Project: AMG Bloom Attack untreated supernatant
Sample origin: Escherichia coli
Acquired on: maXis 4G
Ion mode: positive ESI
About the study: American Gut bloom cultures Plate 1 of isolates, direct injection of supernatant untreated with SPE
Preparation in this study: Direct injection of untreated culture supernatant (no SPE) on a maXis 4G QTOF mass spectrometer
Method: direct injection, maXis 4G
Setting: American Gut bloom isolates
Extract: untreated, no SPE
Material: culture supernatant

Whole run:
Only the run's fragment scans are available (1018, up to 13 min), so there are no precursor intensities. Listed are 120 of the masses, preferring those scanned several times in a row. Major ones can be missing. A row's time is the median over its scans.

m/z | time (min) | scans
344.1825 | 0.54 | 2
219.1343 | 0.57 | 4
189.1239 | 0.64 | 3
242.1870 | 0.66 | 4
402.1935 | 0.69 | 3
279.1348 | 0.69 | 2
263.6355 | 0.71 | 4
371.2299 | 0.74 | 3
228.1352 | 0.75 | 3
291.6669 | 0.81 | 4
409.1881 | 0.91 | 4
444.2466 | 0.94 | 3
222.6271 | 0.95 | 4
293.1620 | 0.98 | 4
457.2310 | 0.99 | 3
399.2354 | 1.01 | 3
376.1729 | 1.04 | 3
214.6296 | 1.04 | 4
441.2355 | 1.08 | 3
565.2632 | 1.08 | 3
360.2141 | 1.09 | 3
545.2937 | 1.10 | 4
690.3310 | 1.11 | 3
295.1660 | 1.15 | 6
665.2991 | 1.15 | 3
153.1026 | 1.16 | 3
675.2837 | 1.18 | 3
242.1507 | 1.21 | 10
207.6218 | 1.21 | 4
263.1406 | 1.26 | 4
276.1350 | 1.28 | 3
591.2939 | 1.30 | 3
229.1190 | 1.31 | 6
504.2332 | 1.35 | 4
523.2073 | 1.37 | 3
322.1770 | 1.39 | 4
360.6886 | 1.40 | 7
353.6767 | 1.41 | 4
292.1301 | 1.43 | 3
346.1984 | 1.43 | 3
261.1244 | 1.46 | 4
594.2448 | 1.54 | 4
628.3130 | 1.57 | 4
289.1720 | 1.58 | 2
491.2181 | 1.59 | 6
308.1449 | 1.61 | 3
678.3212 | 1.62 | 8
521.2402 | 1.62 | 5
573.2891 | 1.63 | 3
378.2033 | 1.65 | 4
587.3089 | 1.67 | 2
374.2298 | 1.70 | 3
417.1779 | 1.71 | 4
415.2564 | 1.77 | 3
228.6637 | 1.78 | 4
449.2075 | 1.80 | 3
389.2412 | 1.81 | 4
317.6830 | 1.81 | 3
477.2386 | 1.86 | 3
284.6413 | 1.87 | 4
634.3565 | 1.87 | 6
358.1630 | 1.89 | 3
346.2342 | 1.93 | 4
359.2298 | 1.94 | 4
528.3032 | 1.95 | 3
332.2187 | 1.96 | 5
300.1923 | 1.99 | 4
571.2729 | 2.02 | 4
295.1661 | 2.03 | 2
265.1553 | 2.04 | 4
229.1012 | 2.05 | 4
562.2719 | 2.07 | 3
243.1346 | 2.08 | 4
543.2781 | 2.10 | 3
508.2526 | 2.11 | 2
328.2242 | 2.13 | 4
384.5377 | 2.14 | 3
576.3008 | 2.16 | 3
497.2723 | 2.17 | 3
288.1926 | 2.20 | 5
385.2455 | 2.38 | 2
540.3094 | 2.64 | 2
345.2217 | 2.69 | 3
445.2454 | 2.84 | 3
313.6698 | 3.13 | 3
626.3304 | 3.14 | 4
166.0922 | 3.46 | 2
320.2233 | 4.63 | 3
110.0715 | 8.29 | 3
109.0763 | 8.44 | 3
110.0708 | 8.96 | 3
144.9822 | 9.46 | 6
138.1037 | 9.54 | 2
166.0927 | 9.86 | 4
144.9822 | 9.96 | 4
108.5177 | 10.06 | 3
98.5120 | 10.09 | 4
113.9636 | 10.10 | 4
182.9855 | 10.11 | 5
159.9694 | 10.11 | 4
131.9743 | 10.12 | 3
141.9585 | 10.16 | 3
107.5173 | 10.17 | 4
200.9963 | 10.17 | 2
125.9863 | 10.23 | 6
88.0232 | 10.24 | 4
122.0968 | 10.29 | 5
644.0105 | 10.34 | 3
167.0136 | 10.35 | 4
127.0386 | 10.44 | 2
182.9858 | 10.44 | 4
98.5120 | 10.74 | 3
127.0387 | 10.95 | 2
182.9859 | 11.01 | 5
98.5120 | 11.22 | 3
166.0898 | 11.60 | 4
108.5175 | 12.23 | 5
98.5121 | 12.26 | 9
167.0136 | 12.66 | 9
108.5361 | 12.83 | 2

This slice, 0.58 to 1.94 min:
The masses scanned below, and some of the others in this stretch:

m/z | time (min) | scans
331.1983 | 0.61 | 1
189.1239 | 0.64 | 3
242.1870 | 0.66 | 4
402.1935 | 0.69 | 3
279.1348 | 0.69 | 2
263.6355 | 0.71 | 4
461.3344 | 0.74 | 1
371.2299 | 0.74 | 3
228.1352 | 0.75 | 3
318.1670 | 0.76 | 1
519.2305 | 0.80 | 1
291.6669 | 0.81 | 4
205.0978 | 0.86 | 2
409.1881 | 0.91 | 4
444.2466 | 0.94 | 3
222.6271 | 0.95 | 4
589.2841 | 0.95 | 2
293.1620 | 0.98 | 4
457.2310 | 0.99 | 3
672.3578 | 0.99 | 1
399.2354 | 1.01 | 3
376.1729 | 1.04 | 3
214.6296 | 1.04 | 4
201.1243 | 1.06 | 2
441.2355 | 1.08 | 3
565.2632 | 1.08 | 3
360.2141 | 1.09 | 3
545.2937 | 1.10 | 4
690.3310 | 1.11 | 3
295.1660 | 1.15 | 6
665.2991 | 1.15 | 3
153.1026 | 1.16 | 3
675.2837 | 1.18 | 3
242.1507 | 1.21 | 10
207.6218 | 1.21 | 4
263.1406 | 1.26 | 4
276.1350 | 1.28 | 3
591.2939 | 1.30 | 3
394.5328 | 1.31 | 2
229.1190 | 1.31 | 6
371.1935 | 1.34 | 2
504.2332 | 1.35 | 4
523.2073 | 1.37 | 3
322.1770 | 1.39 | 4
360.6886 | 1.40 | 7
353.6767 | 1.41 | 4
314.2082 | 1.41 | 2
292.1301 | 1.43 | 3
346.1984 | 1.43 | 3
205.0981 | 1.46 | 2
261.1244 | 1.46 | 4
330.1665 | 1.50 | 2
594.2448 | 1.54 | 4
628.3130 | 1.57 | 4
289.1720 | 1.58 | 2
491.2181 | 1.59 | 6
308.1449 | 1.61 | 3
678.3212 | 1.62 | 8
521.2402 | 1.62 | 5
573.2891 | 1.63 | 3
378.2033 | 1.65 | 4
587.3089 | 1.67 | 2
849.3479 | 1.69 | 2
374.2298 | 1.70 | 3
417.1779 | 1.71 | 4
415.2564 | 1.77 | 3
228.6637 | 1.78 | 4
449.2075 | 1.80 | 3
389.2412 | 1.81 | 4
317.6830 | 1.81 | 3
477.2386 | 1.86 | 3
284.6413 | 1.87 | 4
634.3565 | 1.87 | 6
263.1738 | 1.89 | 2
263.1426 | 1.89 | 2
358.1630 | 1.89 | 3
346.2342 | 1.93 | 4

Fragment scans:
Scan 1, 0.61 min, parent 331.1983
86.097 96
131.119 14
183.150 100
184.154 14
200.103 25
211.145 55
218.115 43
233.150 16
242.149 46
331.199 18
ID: C14H27N4O5+; most likely C14H26N4O5 as [M+H]+. No structure assigned. (p = 0.99)

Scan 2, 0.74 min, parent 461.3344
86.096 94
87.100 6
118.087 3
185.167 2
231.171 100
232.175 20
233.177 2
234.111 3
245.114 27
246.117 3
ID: Fragment formulas: 245.114 C10H17N2O5+, 231.171 C11H23N2O3+, 86.096 C5H12N+. Composition C22H45N4O6+; not identified further. (p = 0.99)

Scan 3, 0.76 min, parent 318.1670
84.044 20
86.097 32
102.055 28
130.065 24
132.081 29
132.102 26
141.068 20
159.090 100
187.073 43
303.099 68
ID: Assigned product ions: 132.102 C6H14NO2+, 132.081 C9H10N+, 130.065 C9H8N+, 102.055 C4H8NO2+, 86.097 C5H12N+, 84.044 C4H6NO+. C13H24N3O6+; most likely C13H23N3O6 as [M+H]+. No structure assigned. (p = 0.96)

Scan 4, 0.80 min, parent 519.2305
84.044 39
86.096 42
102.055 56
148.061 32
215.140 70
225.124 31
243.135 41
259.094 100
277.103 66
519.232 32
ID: Fragment formulas: 277.103 C10H17N2O7+, 243.135 C11H19N2O4+, 215.140 C10H19N2O3+, 102.055 C4H8NO2+, 86.096 C5H12N+, 84.044 C4H6NO+. C21H35N4O11+; most likely C21H34N4O11 as [M+H]+. No structure assigned. (p = 0.98).
Chance of each structure for C21H34N4O11 [M+H]+:
- CC(C)CC(NC(=O)C(N)CCC(=O)O)C(=O)NC(CCC(=O)O)C(=O)NC(CCC(=O)O)C(=O)O (in silico), p=0.15
- none of these, p=0.85

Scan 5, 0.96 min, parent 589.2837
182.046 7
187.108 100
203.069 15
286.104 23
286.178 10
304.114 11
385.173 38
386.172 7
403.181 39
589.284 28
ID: C24H41N6O11+; most likely C24H40N6O11 as [M+H]+. No structure assigned. (p = 0.90).
Chance of each structure for C24H40N6O11 [M+H]+:
- CC(NC(=O)C1CCCN1C(=O)C(NC(=O)C(NC(=O)C(CC(=O)O)NC(=O)C(N)CO)C(C)O)C(C)C)C(=O)O (in silico), p=0.11
- none of these, p=0.89

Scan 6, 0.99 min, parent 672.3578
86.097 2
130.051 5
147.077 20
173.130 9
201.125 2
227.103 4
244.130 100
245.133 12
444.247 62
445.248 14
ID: Peaks explained: 147.077 C5H11N2O3+, 130.051 C5H8NO3+. C29H50N7O11+; most likely C29H49N7O11 as [M+H]+. No structure assigned. (p = 0.90)

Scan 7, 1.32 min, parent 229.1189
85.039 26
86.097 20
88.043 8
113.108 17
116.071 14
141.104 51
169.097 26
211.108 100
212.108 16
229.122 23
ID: C10H17N2O4+; most likely C10H16N2O4 as [M+H]+. No structure assigned. This scan alone may not settle the call. (p = 0.92).
Chance of each structure for C10H16N2O4 [M+H]+:
- CC(C)CC1NC(=O)C(CC(=O)O)NC1=O, p=0.19
- 2-(5-butan-2-yl-3,6-dioxopiperazin-2-yl)acetic acid, CCC(C)C1NC(=O)C(CC(=O)O)NC1=O (in silico), p=0.03
- none of these, p=0.78

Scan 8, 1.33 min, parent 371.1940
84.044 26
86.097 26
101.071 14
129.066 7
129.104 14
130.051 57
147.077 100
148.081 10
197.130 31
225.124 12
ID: Peaks explained: 147.077 C5H11N2O3+, 130.051 C5H8NO3+, 86.097 C5H12N+, 84.044 C4H6NO+. C16H27N4O6+; most likely C16H26N4O6 as [M+H]+. No structure assigned. (p = 0.77). Class: Carboxylic acids and derivatives.
Chance of each structure for C16H26N4O6 [M+H]+:
- CC(C)CC(NC(=O)C1CCC(=O)N1)C(=O)NC(CCC(N)=O)C(=O)O (in silico), p=0.07
- CCC(C)C(NC(=O)C1CCC(=O)N1)C(=O)NC(CCC(N)=O)C(=O)O (in silico), p=0.05
- none of these, p=0.88

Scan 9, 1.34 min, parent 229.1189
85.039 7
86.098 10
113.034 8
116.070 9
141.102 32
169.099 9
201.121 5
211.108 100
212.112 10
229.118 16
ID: C10H17N2O4+; most likely C10H16N2O4 as [M+H]+. No structure assigned. This scan alone may not settle the call. (p = 0.92).
Chance of each structure for C10H16N2O4 [M+H]+:
- CC(C)CC1NC(=O)C(CC(=O)O)NC1=O, p=0.18
- none of these, p=0.82

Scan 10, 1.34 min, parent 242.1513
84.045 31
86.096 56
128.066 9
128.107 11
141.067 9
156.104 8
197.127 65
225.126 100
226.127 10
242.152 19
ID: Ion formula probably C11H20N3O3+. This scan alone may not settle the call.

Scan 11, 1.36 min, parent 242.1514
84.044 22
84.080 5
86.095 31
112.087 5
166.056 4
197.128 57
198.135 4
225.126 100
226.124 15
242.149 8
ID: Ion formula probably C11H20N3O3+. This scan alone may not settle the call.

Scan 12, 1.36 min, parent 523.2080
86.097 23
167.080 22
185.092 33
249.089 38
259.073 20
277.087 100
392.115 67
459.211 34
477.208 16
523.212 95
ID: By mass alone: 86.097 C5H12N+.

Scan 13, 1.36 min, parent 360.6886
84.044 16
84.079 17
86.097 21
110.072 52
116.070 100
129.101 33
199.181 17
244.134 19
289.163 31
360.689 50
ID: By mass alone: 84.044 C4H6NO+.

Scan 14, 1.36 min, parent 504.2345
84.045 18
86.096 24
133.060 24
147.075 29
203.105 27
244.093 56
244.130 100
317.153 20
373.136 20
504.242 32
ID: By mass alone: 84.045 C4H6NO+.

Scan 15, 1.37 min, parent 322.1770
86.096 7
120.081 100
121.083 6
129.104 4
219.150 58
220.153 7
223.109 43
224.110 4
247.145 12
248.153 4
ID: Fragment formulas: 219.150 C13H19N2O+, 120.081 C8H10N+. Likely Val-Phe-Gly, CC(C)C(N)C(=O)NC(Cc1ccccc1)C(=O)NCC(=O)O or a close isomer (C16H23N3O4, [M+H]+). (p = 0.77)

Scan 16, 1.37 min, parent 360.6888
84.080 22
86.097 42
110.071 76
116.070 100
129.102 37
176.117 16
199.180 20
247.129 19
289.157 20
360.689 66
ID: By mass alone: 129.102 C6H13N2O+, 116.070 C5H10NO2+, 110.071 C5H8N3+, 86.097 C5H12N+.

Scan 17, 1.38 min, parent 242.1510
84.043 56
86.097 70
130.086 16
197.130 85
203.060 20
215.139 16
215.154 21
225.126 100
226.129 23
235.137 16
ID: Ion formula probably C11H20N3O3+. This scan alone may not settle the call.

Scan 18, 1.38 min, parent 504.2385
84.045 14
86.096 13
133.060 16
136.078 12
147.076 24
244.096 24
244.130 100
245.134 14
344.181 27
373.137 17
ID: By mass alone: 84.045 C4H6NO+.

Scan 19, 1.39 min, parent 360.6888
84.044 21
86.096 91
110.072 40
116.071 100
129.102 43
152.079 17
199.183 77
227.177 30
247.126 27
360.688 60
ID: By mass alone: 129.102 C6H13N2O+, 110.072 C5H8N3+, 86.096 C5H12N+.

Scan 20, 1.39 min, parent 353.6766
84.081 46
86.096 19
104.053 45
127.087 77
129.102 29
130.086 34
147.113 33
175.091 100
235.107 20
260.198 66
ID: By mass alone: 147.113 C6H15N2O2+, 130.086 C6H12NO2+, 127.087 C6H11N2O+, 86.096 C5H12N+, 84.081 C5H10N+.

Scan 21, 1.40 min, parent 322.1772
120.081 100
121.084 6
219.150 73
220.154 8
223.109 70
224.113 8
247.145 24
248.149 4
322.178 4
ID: Fragments: 247.145 C14H19N2O2+, 223.109 C11H15N2O3+, 219.150 C13H19N2O+, 120.081 C8H10N+. Likely Val-Phe-Gly, CC(C)C(N)C(=O)NC(Cc1ccccc1)C(=O)NCC(=O)O or a close isomer (C16H23N3O4, [M+H]+). (p = 0.79)

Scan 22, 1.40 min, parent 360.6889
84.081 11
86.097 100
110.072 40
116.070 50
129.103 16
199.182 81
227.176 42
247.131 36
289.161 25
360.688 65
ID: By mass alone: 129.103 C6H13N2O+, 86.097 C5H12N+, 84.081 C5H10N+.

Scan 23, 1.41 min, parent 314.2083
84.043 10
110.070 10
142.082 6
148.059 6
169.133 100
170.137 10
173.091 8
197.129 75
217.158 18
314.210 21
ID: Fragment formulas: 197.129 C10H17N2O2+, 169.133 C9H17N2O+. Likely Pro-Val-Val, CC(C)C(NC(=O)C(NC(=O)C1CCCN1)C(C)C)C(=O)O or a close isomer (C15H27N3O4, [M+H]+). (p = 0.75)

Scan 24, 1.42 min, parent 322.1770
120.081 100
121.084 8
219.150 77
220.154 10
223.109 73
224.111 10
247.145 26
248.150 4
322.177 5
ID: Fragments: 247.145 C14H19N2O2+, 223.109 C11H15N2O3+, 219.150 C13H19N2O+, 120.081 C8H10N+. Likely Val-Phe-Gly, CC(C)C(N)C(=O)NC(Cc1ccccc1)C(=O)NCC(=O)O or a close isomer (C16H23N3O4, [M+H]+). (p = 0.79)

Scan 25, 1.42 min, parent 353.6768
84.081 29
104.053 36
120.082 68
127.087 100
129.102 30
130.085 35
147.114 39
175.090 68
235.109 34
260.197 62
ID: By mass alone: 129.102 C6H13N2O+, 127.087 C6H11N2O+, 84.081 C5H10N+.

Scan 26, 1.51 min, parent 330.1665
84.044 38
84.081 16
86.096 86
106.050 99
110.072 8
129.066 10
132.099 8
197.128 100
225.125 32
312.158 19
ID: Assigned ions: 197.128 C10H17N2O2+, 106.050 C3H8NO3+, 86.096 C5H12N+, 84.044 C4H6NO+. Composition C14H24N3O6+; not identified further. (p = 1.00).
Chance of each structure:
- Glu-Leu-Ser, CC(C)CC(NC(=O)C(N)CCC(=O)O)C(=O)NC(CO)C(=O)O as [M+H-H2O]+, p=0.12
- CC(C)CC(NC(=O)C1CCC(=O)N1)C(=O)NC(CO)C(=O)O as [M+H]+ (in silico), p=0.07
- Glu-Ile-Ser, CCC(C)C(NC(=O)C(N)CCC(=O)O)C(=O)NC(CO)C(=O)O as [M+H-H2O]+, p=0.04
- none of these, p=0.77

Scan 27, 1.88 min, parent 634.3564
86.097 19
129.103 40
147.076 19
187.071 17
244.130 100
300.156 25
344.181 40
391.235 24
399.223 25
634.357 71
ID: Fragment formulas: 399.223 C18H31N4O6+, 344.181 C15H26N3O6+, 129.103 C6H13N2O+. Ion formula probably C30H48N7O8+. (p = 0.52).
Chance of each structure for C30H47N7O8 [M+H]+:
- CC(C)C(NC(=O)C(CCCCN)NC(=O)C(N)Cc1ccc(O)cc1)C(=O)N1CCCC1C(=O)NC(CCC(N)=O)C(=O)O (in silico), p=0.13
- none of these, p=0.87

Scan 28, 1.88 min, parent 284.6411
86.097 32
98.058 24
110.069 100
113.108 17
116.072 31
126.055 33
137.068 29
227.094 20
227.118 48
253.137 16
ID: No confident match or formula.

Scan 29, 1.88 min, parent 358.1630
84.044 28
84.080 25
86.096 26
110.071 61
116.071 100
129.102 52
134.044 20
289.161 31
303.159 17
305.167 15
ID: Ion formula probably C15H24N3O7+. This scan alone may not settle the call. (p = 0.77)

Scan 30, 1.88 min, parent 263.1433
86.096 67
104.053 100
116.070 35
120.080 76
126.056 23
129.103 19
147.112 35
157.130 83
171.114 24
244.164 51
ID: C11H23N2O3S+; most likely C11H22N2O3S as [M+H]+. No structure assigned. This scan alone may not settle the call. (p = 0.76).
Chance of each structure for C11H22N2O3S [M+H]+:
- methionylisoleucine, CCC(C)C(NC(=O)C(N)CCSC)C(=O)O, p=0.27
- Met-Leu, CSCCC(N)C(=O)NC(CC(C)C)C(=O)O, p=0.03
- none of these, p=0.70

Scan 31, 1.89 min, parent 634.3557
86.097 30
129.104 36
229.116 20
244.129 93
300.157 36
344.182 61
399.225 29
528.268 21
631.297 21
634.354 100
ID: Fragments: 244.129 C10H18N3O4+, 86.097 C5H12N+. Ion formula probably C30H48N7O8+. (p = 0.52).
Chance of each structure for C30H47N7O8 [M+H]+:
- CC(C)C(NC(=O)C(CCCCN)NC(=O)C(N)Cc1ccc(O)cc1)C(=O)N1CCCC1C(=O)NC(CCC(N)=O)C(=O)O (in silico), p=0.13
- none of these, p=0.87

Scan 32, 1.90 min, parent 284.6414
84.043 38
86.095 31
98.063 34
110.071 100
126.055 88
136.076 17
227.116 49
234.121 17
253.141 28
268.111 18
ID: Unknown.

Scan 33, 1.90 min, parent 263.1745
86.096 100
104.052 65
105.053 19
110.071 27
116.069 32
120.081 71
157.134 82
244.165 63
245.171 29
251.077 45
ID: By mass alone: 157.134 C8H17N2O+, 120.081 C8H10N+.

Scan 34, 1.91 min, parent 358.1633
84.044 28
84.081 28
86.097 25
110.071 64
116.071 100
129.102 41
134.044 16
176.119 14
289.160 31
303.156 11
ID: Ion formula probably C15H24N3O7+. This scan alone may not settle the call. (p = 0.80)

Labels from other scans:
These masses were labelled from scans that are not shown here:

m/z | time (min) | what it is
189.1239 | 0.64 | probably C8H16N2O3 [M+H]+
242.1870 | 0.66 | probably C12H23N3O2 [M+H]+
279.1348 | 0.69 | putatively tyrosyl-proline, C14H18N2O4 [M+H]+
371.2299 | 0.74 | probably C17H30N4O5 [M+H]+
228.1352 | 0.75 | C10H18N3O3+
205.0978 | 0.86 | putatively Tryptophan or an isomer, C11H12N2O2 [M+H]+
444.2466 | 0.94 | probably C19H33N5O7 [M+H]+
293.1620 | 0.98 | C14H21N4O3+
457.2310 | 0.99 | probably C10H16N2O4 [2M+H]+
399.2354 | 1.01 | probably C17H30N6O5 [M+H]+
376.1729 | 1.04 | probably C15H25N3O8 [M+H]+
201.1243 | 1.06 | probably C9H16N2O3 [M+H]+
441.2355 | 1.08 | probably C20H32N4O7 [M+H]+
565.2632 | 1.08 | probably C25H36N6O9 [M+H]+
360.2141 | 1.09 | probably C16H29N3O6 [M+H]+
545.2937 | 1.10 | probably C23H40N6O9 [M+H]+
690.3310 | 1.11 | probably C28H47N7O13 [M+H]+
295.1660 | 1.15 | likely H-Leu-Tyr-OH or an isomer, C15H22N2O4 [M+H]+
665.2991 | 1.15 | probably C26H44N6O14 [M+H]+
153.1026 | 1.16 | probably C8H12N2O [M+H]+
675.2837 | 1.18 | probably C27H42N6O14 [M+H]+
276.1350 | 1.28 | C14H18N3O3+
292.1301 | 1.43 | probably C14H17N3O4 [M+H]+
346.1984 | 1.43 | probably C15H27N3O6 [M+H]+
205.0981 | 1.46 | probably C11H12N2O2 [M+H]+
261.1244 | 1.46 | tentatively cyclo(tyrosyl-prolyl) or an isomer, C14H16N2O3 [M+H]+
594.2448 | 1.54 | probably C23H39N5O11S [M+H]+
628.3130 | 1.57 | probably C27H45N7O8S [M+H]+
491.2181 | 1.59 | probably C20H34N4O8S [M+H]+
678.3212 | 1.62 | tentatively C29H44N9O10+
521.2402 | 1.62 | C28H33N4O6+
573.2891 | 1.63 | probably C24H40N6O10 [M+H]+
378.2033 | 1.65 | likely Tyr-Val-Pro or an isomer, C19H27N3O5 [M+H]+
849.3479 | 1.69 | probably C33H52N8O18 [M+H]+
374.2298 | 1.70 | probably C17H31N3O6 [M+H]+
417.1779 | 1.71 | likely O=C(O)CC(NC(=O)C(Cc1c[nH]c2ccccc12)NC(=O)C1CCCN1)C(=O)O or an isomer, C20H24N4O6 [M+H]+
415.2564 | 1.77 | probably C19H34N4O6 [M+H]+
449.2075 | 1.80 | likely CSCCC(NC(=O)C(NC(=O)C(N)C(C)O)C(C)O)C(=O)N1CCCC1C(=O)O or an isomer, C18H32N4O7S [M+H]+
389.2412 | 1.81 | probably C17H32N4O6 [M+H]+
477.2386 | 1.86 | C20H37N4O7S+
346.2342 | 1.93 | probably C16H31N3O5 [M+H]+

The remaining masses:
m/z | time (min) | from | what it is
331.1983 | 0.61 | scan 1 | probably C14H26N4O5 [M+H]+
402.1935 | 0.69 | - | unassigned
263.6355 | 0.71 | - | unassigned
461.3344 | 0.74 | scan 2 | C22H45N4O6+
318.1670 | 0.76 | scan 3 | probably C13H23N3O6 [M+H]+
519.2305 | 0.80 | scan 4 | probably C21H34N4O11 [M+H]+
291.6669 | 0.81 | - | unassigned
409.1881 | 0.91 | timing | probably [2M+H]+ of the molecule that gives 205.0978 (putatively Tryptophan or an isomer)
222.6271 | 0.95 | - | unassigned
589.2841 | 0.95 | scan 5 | probably C24H40N6O11 [M+H]+
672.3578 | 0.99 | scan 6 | probably C29H49N7O11 [M+H]+
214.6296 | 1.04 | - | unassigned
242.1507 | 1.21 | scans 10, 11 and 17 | tentatively C11H20N3O3+
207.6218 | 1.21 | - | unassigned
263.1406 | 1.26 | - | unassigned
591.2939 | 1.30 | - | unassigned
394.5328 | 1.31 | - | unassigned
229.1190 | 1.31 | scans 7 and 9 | probably C10H16N2O4 [M+H]+
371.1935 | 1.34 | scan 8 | probably C16H26N4O6 [M+H]+
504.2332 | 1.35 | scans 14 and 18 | unassigned
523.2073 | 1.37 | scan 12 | unassigned
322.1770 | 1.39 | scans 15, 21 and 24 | likely Val-Phe-Gly or an isomer, C16H23N3O4 [M+H]+
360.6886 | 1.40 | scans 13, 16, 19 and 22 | unassigned
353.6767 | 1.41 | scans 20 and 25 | unassigned
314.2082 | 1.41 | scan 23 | likely Pro-Val-Val or an isomer, C15H27N3O4 [M+H]+
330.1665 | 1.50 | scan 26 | C14H24N3O6+
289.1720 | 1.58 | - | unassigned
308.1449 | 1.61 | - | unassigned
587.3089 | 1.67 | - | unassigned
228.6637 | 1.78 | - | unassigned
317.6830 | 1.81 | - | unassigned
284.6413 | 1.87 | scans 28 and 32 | unassigned
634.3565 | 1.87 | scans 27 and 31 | tentatively C30H48N7O8+
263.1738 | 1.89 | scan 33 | unassigned
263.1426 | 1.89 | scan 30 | probably C11H22N2O3S [M+H]+
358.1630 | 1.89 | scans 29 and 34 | tentatively C15H24N3O7+

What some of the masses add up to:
- At 0.86 min, 2 masses probably come from one molecule, putatively Tryptophan or an isomer (C11H12N2O2): 205.0978 [M+H]+ and 409.1881 [2M+H]+.